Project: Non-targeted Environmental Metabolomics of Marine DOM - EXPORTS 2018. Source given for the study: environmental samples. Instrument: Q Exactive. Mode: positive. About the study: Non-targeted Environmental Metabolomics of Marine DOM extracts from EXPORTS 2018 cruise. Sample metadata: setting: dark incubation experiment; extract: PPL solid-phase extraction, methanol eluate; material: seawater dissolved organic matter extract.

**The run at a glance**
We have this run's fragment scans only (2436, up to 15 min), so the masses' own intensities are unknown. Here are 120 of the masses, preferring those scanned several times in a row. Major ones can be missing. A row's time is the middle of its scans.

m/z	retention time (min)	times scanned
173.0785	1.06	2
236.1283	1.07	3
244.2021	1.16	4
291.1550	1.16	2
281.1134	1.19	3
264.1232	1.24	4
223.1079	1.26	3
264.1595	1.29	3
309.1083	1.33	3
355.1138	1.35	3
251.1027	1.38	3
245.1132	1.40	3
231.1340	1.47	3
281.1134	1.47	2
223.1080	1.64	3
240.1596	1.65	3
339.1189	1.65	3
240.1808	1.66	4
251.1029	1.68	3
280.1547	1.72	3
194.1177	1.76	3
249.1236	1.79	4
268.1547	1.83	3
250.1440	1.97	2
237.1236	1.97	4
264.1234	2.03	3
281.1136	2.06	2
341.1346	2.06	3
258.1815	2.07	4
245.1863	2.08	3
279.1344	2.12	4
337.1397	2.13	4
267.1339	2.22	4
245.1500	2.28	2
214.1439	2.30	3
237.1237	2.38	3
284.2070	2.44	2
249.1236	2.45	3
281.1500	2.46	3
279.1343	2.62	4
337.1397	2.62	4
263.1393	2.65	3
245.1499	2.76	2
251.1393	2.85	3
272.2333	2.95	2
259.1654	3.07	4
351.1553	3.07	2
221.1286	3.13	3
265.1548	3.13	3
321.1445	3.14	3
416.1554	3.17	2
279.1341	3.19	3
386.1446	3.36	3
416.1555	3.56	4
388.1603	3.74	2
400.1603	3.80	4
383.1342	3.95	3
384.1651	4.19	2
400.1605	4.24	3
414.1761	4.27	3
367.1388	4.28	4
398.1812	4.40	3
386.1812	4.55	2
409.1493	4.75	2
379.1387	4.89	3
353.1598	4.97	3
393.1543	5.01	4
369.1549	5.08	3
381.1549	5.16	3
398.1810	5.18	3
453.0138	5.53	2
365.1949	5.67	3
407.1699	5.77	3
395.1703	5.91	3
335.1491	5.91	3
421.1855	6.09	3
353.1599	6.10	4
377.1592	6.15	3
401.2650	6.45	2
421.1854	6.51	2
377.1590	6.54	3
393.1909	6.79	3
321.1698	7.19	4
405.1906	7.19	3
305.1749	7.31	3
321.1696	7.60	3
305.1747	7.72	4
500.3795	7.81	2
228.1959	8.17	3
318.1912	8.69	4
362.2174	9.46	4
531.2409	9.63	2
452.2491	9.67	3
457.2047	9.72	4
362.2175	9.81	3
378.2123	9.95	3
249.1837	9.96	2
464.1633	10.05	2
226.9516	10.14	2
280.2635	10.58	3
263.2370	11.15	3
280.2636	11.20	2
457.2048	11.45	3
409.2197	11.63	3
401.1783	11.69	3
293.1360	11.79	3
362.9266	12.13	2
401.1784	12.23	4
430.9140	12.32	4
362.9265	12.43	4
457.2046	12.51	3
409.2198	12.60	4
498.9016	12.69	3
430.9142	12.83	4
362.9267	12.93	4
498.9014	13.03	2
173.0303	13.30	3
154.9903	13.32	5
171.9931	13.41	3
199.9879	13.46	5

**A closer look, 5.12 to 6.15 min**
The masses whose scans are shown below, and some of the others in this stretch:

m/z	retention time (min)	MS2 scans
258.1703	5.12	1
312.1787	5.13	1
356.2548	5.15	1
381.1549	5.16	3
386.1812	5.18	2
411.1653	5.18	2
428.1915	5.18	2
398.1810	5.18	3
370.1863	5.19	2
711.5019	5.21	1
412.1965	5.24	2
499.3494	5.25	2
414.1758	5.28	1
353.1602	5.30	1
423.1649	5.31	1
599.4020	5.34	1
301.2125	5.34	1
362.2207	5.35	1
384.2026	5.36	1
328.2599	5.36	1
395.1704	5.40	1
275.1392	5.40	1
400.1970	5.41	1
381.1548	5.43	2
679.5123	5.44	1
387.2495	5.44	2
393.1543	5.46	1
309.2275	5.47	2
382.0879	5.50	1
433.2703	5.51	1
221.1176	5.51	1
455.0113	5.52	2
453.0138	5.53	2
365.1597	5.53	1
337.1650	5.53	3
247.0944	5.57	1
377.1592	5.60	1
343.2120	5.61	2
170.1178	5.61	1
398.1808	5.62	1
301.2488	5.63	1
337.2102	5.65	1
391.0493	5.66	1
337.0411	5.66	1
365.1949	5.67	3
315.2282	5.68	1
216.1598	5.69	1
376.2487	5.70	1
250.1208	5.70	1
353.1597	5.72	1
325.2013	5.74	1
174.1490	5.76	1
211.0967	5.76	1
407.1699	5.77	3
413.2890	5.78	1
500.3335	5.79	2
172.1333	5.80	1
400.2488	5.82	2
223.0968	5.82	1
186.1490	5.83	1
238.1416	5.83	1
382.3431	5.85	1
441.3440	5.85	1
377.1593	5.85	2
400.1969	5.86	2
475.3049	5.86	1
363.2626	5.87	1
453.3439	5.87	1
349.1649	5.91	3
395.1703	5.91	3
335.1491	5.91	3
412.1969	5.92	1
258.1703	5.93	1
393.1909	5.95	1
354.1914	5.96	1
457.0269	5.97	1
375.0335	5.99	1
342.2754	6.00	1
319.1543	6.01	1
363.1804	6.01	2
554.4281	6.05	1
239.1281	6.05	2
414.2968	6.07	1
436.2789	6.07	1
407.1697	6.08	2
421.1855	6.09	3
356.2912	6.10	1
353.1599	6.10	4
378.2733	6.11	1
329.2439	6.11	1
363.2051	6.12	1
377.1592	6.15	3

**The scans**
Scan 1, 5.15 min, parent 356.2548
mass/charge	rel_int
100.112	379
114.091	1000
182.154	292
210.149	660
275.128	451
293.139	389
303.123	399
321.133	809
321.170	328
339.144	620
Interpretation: By mass alone: 114.091 C6H12NO+, 100.112 C6H14N+. No confident formula. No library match.

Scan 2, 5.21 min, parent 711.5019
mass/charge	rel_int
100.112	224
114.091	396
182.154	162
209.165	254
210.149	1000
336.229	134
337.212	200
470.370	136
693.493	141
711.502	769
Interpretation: Likely formula C36H66N6O8 ([M+H]+, ion C36H67N6O8+).
Fragment ions: 100.112 C6H14N+; 114.091 C6H12NO+; 182.154 C11H20NO+; 209.165 C12H21N2O+; 210.149 C12H20NO2+; 336.229 C18H30N3O3+; 337.212 C18H29N2O4+; 470.370 C24H48N5O4+; 693.493 C36H65N6O7+ loss of H2O; 711.502 C36H67N6O8+ precursor

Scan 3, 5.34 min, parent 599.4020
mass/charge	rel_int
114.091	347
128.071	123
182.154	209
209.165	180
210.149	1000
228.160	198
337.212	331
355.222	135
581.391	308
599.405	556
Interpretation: Tentatively O=C(O)CCCCCNC(=O)CCCCCNC(=O)CCCCCNC(=O)CCCCCNC(=O)CCCCC(=O)O or a related isomer (C30H54N4O8, [M+H]+). Likely class: Fatty Acyls.
Ranked candidates for C30H54N4O8 [M+H]+: O=C(O)CCCCCNC(=O)CCCCCNC(=O)CCCCCNC(=O)CCCCCNC(=O)CCCCC(=O)O: 12%; other: 88%
Fragment ions: 114.091 C6H12NO+; 128.071 C6H10NO2+; 182.154 C11H20NO+; 209.165 C12H21N2O+; 210.149 C12H20NO2+; 228.160 C12H22NO3+; 337.212 C18H29N2O4+; 355.222 C18H31N2O5+; 581.391 C30H53N4O7+ loss of H2O; 599.405 C30H55N4O8+ precursor

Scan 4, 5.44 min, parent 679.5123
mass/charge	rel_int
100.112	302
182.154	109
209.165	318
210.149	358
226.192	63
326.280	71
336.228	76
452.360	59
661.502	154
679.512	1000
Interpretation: Tentatively O=C1CCCCC(=O)NCCCCCCNC(=O)CCCCC(=O)NCCCCCCNC(=O)CCCCC(=O)NCCCCCCN1 or a related isomer (C36H66N6O6, [M+H]+). Likely class: Lactams.
Ranked candidates for C36H66N6O6 [M+H]+: O=C1CCCCC(=O)NCCCCCCNC(=O)CCCCC(=O)NCCCCCCNC(=O)CCCCC(=O)NCCCCCCN1: 35%; other: 65%
Fragment ions: 100.112 C6H14N+; 182.154 C11H20NO+; 209.165 C12H21N2O+; 210.149 C12H20NO2+; 226.192 C12H24N3O+; 326.280 C18H36N3O2+; 336.228 C18H30N3O3+; 452.360 C24H46N5O3+; 661.502 C36H65N6O5+ loss of H2O; 679.512 C36H67N6O6+ precursor

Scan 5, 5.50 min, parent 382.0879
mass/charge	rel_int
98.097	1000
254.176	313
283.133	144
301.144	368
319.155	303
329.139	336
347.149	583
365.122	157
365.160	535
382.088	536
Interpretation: By mass alone: 98.097 C6H12N+. No confident formula. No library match.

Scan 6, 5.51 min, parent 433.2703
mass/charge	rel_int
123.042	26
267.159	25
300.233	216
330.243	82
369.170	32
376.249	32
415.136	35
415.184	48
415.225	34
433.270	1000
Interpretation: Ion formula probably C24H37N2O5+. This scan alone may not settle the call.
Ranked candidates for C24H36N2O5 [M+H]+: CC12CCC(=NOCC(=O)NCC(=O)O)C=C1CCC1C2CCC2(C)C1CCC2(C)O: 32%; CC12CC=C(NOCC(=O)NCC(=O)O)C=C1CCC1C2CCC2(C)C1CCC2(C)O: 4%; other: 64%
Fragment ions: 267.159 C15H23O4+; 300.233 C20H30NO+; 330.243 C21H32NO2+; 376.249 C22H34NO4+ loss of C2H3NO; 433.270 C24H37N2O5+ precursor

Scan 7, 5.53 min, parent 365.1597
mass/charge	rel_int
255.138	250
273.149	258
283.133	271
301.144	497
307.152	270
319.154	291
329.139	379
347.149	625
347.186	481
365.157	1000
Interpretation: Likely formula C19H24O7 ([M+H]+, ion C19H25O7+).
Fragment ions: 255.138 C17H19O2+; 273.149 C17H21O3+ loss of C2H4O4; 283.133 C18H19O3+; 301.144 C18H21O4+ loss of CH2O2 + H2O; 319.154 C18H23O5+ loss of CH2O2; 329.139 C19H21O5+ loss of 2 H2O; 347.149 C19H23O6+ loss of H2O; 365.157 C19H25O7+ precursor

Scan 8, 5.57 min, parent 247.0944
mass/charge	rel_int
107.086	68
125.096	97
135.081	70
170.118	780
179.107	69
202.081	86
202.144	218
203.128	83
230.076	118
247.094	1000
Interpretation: Ion formula probably C12H16NaO4+. Some main peaks are unassigned, so the spectrum may be mixed.

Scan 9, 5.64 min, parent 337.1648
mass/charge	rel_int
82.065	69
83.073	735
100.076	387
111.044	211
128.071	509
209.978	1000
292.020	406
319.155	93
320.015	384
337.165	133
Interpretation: Likely formula C18H24O6 ([M+H]+, ion C18H25O6+). Some main peaks are unassigned, so the spectrum may be mixed.

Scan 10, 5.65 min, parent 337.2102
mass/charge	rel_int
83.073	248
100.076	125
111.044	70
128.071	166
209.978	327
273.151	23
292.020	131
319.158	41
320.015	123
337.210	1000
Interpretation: Ion formula C16H30N2NaO4+; adduct and structure open. Another ion of the same compound would help confirm this.

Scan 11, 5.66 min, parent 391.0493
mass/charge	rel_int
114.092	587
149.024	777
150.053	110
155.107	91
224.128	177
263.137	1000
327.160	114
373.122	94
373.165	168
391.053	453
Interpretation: By mass alone: 155.107 C9H15O2+, 114.092 C6H12NO+. No confident formula. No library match.

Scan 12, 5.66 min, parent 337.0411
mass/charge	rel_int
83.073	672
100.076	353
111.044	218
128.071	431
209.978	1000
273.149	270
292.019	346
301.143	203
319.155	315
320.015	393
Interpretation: Precursor loses NH3 to 320.015, CH3NO to 292.019. Tentative formulas, best first: C15H14ClN2O3S+ 0.54; C8H15N2NaO9P+ 0.29. The first would be C15H13ClN2O3S as [M+H]+. Assuming C15H14ClN2O3S+: assigned ions: 320.015 C15H11ClNO3S+, 292.019 C14H11ClNO2S+, 209.978 C9H5ClNOS+, 128.071 C6H10NO2+, 111.044 C6H7O2+, 100.076 C5H10NO+. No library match.

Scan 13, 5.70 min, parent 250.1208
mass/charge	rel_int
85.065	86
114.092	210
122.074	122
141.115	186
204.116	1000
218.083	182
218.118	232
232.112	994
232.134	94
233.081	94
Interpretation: Likely formula C11H20ClNO3 ([M+H]+, ion C11H21ClNO3+). Likely class: Fatty Acyls.
Ranked candidates for C11H20ClNO3 [M+H]+: O=C(O)CCCCC(=O)NCCCCCCl (in silico): 21%; other: 79%
Fragment ions: 85.065 C5H9O+; 114.092 C6H12NO+; 122.074 C5H13ClN+; 204.116 C10H19ClNO+ loss of CH2O2

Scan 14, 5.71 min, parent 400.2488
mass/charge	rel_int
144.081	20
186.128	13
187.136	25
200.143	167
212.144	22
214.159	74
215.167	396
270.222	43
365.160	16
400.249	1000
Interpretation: Ion formula probably C24H34NO4+.
Fragment ions: 144.081 C10H10N+; 200.143 C14H18N+; 212.144 C15H18N+; 214.159 C15H20N+; 215.167 C15H21N+•; 270.222 C19H28N+; 400.249 C24H34NO4+ precursor

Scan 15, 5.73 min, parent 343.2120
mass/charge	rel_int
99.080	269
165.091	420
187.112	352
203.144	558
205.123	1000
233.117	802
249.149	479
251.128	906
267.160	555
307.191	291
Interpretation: Ion formula probably C18H31O6+.
Fragment ions: 99.080 C6H11O+; 165.091 C10H13O2+; 187.112 C13H15O+; 249.149 C15H21O3+; 267.160 C15H23O4+ loss of C3H8O2; 307.191 C18H27O4+ loss of 2 H2O

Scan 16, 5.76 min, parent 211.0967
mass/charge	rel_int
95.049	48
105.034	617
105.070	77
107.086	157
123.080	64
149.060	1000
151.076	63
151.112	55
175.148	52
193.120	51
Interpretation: Ion formula C11H15O4+; adduct and structure open. Likely class: Benzene and substituted derivatives.
Fragment ions: 95.049 C6H7O+; 105.034 C7H5O+; 105.070 C8H9+; 107.086 C8H11+; 149.060 C9H9O2+ loss of C2H6O2; 151.076 C9H11O2+ loss of C2H4O2

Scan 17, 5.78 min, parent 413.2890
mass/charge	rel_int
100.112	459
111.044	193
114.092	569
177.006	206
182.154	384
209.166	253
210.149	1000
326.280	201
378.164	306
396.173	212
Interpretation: By mass alone: 114.092 C6H12NO+, 111.044 C6H7O2+, 100.112 C6H14N+. No confident formula. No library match.

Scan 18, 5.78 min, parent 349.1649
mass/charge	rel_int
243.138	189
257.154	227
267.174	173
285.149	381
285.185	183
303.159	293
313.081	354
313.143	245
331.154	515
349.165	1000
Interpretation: Likely formula C19H24O6 ([M+H]+, ion C19H25O6+).
Fragment ions: 243.138 C16H19O2+; 257.154 C17H21O2+ loss of C2H4O4; 285.149 C18H21O3+ loss of CH2O2 + H2O; 303.159 C18H23O4+ loss of CH2O2; 313.143 C19H21O4+ loss of 2 H2O; 331.154 C19H23O5+ loss of H2O; 349.165 C19H25O6+ precursor

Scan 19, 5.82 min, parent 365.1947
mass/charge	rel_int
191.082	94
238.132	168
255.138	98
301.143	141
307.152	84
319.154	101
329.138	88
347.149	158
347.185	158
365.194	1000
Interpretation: Likely formula C20H28O6 ([M+H]+, ion C20H29O6+).
Fragment ions: 255.138 C17H19O2+; 301.143 C18H21O4+; 319.154 C18H23O5+ loss of C2H6O; 347.185 C20H27O5+ loss of H2O; 365.194 C20H29O6+ precursor

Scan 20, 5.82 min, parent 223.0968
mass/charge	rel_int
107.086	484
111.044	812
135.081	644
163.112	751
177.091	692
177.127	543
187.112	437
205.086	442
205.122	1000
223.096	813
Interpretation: Likely formula C12H14O4 ([M+H]+, ion C12H15O4+).
Fragment ions: 107.086 C8H11+; 111.044 C6H7O2+; 135.081 C9H11O+ loss of C3H4O3; 177.091 C11H13O2+ loss of CH2O2; 205.086 C12H13O3+ loss of H2O; 223.096 C12H15O4+ precursor

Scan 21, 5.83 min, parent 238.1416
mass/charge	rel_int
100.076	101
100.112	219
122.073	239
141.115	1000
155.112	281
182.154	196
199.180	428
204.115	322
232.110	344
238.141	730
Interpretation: Likely formula C11H21NO3 ([M+Na]+, ion C11H21NNaO3+). Another ion of the same compound would help confirm this.
Fragment ions: 100.076 C5H10NO+; 100.112 C6H14N+; 122.073 C8H10O+•; 238.141 C11H21NNaO3+ precursor

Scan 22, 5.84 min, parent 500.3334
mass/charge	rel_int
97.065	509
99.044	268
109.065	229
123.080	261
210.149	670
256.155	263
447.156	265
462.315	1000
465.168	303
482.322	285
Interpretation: Likely formula C25H45N3O7 ([M+H]+, ion C25H46N3O7+). Likely class: Fatty Acyls. This scan alone may not settle the call.
Fragment ions: 97.065 C6H9O+; 99.044 C5H7O2+; 109.065 C7H9O+; 210.149 C12H20NO2+; 256.155 C13H22NO4+; 482.322 C25H44N3O6+ loss of H2O

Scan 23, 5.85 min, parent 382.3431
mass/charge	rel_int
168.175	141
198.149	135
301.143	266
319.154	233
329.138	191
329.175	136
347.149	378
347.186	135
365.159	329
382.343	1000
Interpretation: By mass alone: 168.175 C11H22N+. No confident formula. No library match.

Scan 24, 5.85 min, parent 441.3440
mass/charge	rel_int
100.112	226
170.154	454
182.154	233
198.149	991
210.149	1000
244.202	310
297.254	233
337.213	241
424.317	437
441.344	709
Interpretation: Likely formula C23H44N4O4 ([M+H]+, ion C23H45N4O4+).
Fragment ions: 100.112 C6H14N+; 170.154 C10H20NO+; 182.154 C11H20NO+; 198.149 C11H20NO2+; 210.149 C12H20NO2+; 244.202 C12H26N3O2+; 297.254 C17H33N2O2+; 424.317 C23H42N3O4+ loss of NH3; 441.344 C23H45N4O4+ precursor

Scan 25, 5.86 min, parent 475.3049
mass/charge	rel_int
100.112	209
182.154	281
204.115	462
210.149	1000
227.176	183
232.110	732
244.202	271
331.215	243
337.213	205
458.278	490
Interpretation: Precursor loses NH3 to 458.278. By mass alone: 100.112 C6H14N+. Tentative formulas, best first: C27H40N4NaO2+ 0.38. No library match.

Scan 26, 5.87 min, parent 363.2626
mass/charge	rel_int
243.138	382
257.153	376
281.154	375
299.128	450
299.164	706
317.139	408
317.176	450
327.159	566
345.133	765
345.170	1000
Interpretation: No confident formula. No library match.

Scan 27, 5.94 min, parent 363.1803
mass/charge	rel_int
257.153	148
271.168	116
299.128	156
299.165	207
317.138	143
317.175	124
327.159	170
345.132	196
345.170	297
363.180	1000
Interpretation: Likely formula C20H26O6 ([M+H]+, ion C20H27O6+).
Fragment ions: 257.153 C17H21O2+; 299.128 C18H19O4+; 299.165 C19H23O3+ loss of CH2O2 + H2O; 317.138 C18H21O5+ loss of C2H6O; 317.175 C19H25O4+ loss of CH2O2; 327.159 C20H23O4+ loss of 2 H2O; 345.170 C20H25O5+ loss of H2O; 363.180 C20H27O6+ precursor

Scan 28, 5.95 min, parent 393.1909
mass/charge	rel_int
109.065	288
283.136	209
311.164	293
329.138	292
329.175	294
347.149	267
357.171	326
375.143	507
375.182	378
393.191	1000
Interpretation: Likely formula C21H28O7 ([M+H]+, ion C21H29O7+). Likely class: Prenol lipids.
Fragment ions: 109.065 C7H9O+; 311.164 C20H23O3+; 329.138 C19H21O5+; 329.175 C20H25O4+ loss of CH2O2 + H2O; 347.149 C19H23O6+ loss of C2H6O; 357.171 C21H25O5+ loss of 2 H2O; 393.191 C21H29O7+ precursor

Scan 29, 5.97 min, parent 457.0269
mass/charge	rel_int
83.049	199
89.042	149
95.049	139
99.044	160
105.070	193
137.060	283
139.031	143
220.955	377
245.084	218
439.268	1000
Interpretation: By mass alone: 137.060 C8H9O2+, 105.070 C8H9+, 99.044 C5H7O2+, 95.049 C6H7O+, 83.049 C5H7O+. No confident formula. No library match.

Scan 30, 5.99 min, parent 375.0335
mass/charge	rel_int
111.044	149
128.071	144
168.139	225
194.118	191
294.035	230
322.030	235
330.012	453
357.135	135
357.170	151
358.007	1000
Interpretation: Precursor loses NH3 to 358.007, CH3NO to 330.012. Tentative formulas, best first: C11H12N4O9P+ 0.53; C15H17Cl2N2O3S+ 0.44. The first would be C11H11N4O9P as [M+H]+. Assuming C11H12N4O9P+: assigned ions: 358.007 C11H9N3O9P+, 330.012 C10H9N3O8P+, 111.044 C6H7O2+. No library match.

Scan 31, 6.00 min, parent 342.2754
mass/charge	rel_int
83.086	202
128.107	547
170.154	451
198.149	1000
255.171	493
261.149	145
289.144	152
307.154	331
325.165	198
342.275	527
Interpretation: Likely formula C18H35N3O3 ([M+H]+, ion C18H36N3O3+). Likely class: Carboxylic acids and derivatives.
Fragment ions: 83.086 C6H11+; 128.107 C7H14NO+; 170.154 C10H20NO+; 198.149 C11H20NO2+; 255.171 C13H23N2O3+ loss of C5H13N; 342.275 C18H36N3O3+ precursor

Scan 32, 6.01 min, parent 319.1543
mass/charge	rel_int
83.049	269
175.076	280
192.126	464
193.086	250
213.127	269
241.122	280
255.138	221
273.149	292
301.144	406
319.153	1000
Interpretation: Ion formula C18H23O5+; adduct and structure open. Possibly formed in the source.
Fragment ions: 83.049 C5H7O+; 175.076 C11H11O2+; 193.086 C11H13O3+; 213.127 C15H17O+; 241.122 C16H17O2+ loss of C2H6O3; 255.138 C17H19O2+ loss of CH2O2 + H2O; 273.149 C17H21O3+ loss of CH2O2; 301.144 C18H21O4+ loss of H2O; 319.153 C18H23O5+ precursor

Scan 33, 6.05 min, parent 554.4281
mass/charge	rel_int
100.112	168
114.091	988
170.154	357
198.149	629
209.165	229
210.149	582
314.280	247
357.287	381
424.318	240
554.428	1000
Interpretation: Likely formula C29H55N5O5 ([M+H]+, ion C29H56N5O5+).
Fragment ions: 100.112 C6H14N+; 114.091 C6H12NO+; 170.154 C10H20NO+; 198.149 C11H20NO2+; 209.165 C12H21N2O+; 210.149 C12H20NO2+; 314.280 C17H36N3O2+; 357.287 C18H37N4O3+; 424.318 C23H42N3O4+; 554.428 C29H56N5O5+ precursor

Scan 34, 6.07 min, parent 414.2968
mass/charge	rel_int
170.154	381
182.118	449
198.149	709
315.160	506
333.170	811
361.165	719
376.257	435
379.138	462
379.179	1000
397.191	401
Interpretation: Ion formula C21H40N3O5+; adduct and structure open. This scan alone may not settle the call. Some main peaks are unassigned, so the spectrum may be mixed.

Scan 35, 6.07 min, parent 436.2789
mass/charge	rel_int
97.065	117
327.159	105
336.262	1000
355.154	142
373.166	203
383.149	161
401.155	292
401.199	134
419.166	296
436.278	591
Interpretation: Ion formula C21H39N3NaO5+; adduct and structure open. Another ion of the same compound would help confirm this.

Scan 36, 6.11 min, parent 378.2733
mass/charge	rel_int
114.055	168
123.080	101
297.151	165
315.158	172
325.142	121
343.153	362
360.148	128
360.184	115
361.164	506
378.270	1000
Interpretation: By mass alone: 114.055 C5H8NO2+. No confident formula. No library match.

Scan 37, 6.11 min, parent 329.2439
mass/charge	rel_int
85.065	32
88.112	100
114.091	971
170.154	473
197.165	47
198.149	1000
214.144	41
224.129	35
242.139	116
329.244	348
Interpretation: Likely formula C17H32N2O4 ([M+H]+, ion C17H33N2O4+). Likely class: Fatty Acyls.
Ranked candidates for C17H32N2O4 [M+H]+: CCCCCNC(=O)CCCCC(=O)NCCCCCC(=O)O (in silico): 21%; other: 79%
Fragment ions: 88.112 C5H14N+; 114.091 C6H12NO+; 170.154 C10H20NO+; 197.165 C11H21N2O+; 198.149 C11H20NO2+; 214.144 C11H20NO3+; 242.139 C12H20NO4+ loss of C5H13N; 329.244 C17H33N2O4+ precursor

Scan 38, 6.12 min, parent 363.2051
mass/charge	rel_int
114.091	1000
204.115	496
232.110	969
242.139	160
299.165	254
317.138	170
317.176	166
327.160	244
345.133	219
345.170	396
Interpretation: Reads as calcium adduct ion (CaC14H33N3O5+).

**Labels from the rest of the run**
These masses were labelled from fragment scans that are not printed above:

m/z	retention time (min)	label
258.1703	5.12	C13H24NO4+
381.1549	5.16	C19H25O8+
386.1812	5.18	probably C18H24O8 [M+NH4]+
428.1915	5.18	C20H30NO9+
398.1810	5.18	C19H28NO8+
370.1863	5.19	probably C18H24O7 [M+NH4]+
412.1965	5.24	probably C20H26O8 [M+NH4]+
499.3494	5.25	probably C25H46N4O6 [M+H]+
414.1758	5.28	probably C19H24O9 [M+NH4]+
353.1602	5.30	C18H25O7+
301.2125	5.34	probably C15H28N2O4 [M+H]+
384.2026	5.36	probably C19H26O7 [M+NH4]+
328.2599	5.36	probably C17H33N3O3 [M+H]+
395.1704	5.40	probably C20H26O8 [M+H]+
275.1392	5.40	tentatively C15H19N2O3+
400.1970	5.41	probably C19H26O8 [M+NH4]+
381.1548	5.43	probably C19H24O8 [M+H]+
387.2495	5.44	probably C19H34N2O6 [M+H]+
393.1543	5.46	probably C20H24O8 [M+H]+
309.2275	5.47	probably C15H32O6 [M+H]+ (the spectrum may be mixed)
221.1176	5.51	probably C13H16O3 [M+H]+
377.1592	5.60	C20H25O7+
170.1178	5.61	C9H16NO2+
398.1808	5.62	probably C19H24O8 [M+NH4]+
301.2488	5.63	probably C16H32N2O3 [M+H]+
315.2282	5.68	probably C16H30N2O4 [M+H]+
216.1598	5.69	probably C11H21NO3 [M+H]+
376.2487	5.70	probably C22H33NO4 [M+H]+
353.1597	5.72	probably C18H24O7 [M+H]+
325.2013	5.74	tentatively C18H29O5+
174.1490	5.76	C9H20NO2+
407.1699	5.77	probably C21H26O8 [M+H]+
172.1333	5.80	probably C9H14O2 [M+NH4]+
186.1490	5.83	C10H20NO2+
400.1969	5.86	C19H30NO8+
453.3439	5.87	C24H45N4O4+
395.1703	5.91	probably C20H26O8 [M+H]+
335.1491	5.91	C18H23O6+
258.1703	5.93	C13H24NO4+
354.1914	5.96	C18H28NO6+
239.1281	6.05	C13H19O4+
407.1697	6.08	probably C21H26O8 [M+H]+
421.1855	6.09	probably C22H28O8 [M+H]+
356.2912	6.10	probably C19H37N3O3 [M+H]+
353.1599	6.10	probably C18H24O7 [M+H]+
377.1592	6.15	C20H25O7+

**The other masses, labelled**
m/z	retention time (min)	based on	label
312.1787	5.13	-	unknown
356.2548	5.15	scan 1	unknown
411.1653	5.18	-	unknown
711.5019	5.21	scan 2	probably C36H66N6O8 [M+H]+
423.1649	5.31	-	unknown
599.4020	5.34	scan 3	tentatively O=C(O)CCCCCNC(=O)CCCCCNC(=O)CCCCCNC(=O)CCCCCNC(=O)CCCCC(=O)O or an isomer, C30H54N4O8 [M+H]+, usually a lab contaminant
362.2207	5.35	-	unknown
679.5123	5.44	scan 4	tentatively O=C1CCCCC(=O)NCCCCCCNC(=O)CCCCC(=O)NCCCCCCNC(=O)CCCCC(=O)NCCCCCCN1 or an isomer, C36H66N6O6 [M+H]+, usually a lab contaminant
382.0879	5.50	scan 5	unknown
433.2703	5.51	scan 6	tentatively C24H37N2O5+
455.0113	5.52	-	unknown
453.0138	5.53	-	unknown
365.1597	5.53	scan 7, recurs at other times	probably C19H24O7 [M+H]+ (perhaps background, or a peak's tail)
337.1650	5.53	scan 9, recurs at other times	probably C18H24O6 [M+H]+ (the spectrum may be mixed) (perhaps background, or a peak's tail)
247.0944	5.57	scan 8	tentatively C12H16NaO4+ (the spectrum may be mixed)
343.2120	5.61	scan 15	tentatively C18H31O6+
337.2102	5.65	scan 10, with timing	probably [M+Na]+ of the molecule that gives 315.2282 (C16H30N2O4)
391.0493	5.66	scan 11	unknown
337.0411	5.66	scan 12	unknown
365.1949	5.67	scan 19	probably C20H28O6 [M+H]+
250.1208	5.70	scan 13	probably C11H20ClNO3 [M+H]+
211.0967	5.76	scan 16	C11H15O4+
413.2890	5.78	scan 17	unknown
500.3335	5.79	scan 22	probably C25H45N3O7 [M+H]+
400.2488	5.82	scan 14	tentatively C24H34NO4+
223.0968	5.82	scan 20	probably C12H14O4 [M+H]+
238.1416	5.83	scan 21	probably C11H21NO3 [M+Na]+
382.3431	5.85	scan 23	unknown
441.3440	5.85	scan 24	probably C23H44N4O4 [M+H]+
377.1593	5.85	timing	probably [M+H-H2O]+ of the molecule that gives 395.1703 (C20H26O8)
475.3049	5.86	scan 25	unknown
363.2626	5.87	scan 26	unknown
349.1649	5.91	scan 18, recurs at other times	probably C19H24O6 [M+H]+ (perhaps background, or a peak's tail)
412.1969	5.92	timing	probably [M+NH4]+ of the molecule that gives 395.1703 (C20H26O8)
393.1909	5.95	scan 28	probably C21H28O7 [M+H]+
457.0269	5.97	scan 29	unknown
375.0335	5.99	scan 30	unknown
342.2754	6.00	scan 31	probably C18H35N3O3 [M+H]+
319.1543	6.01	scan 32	C18H23O5+
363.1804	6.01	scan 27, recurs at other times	probably C20H26O6 [M+H]+ (perhaps background, or a peak's tail)
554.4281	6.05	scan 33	probably C29H55N5O5 [M+H]+
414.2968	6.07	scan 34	probably C21H40N3O5+ (the spectrum may be mixed)
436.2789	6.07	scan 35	probably C21H39N3NaO5+
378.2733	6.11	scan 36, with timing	probably [M+Na]+ of the molecule that gives 356.2912 (C19H37N3O3)
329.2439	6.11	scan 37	probably C17H32N2O4 [M+H]+
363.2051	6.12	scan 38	probably a calcium adduct ion

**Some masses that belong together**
- At 5.68 min, 2 masses probably come from one molecule, C16H30N2O4: 315.2282 [M+H]+ and 337.2102 [M+Na]+.
- At 5.91 min, 3 masses probably come from one molecule, C20H26O8: 395.1703 [M+H]+, 412.1969 [M+NH4]+ and 377.1593 [M+H-H2O]+.
- At 6.10 min, 2 masses probably come from one molecule, C19H37N3O3: 356.2912 [M+H]+ and 378.2733 [M+Na]+.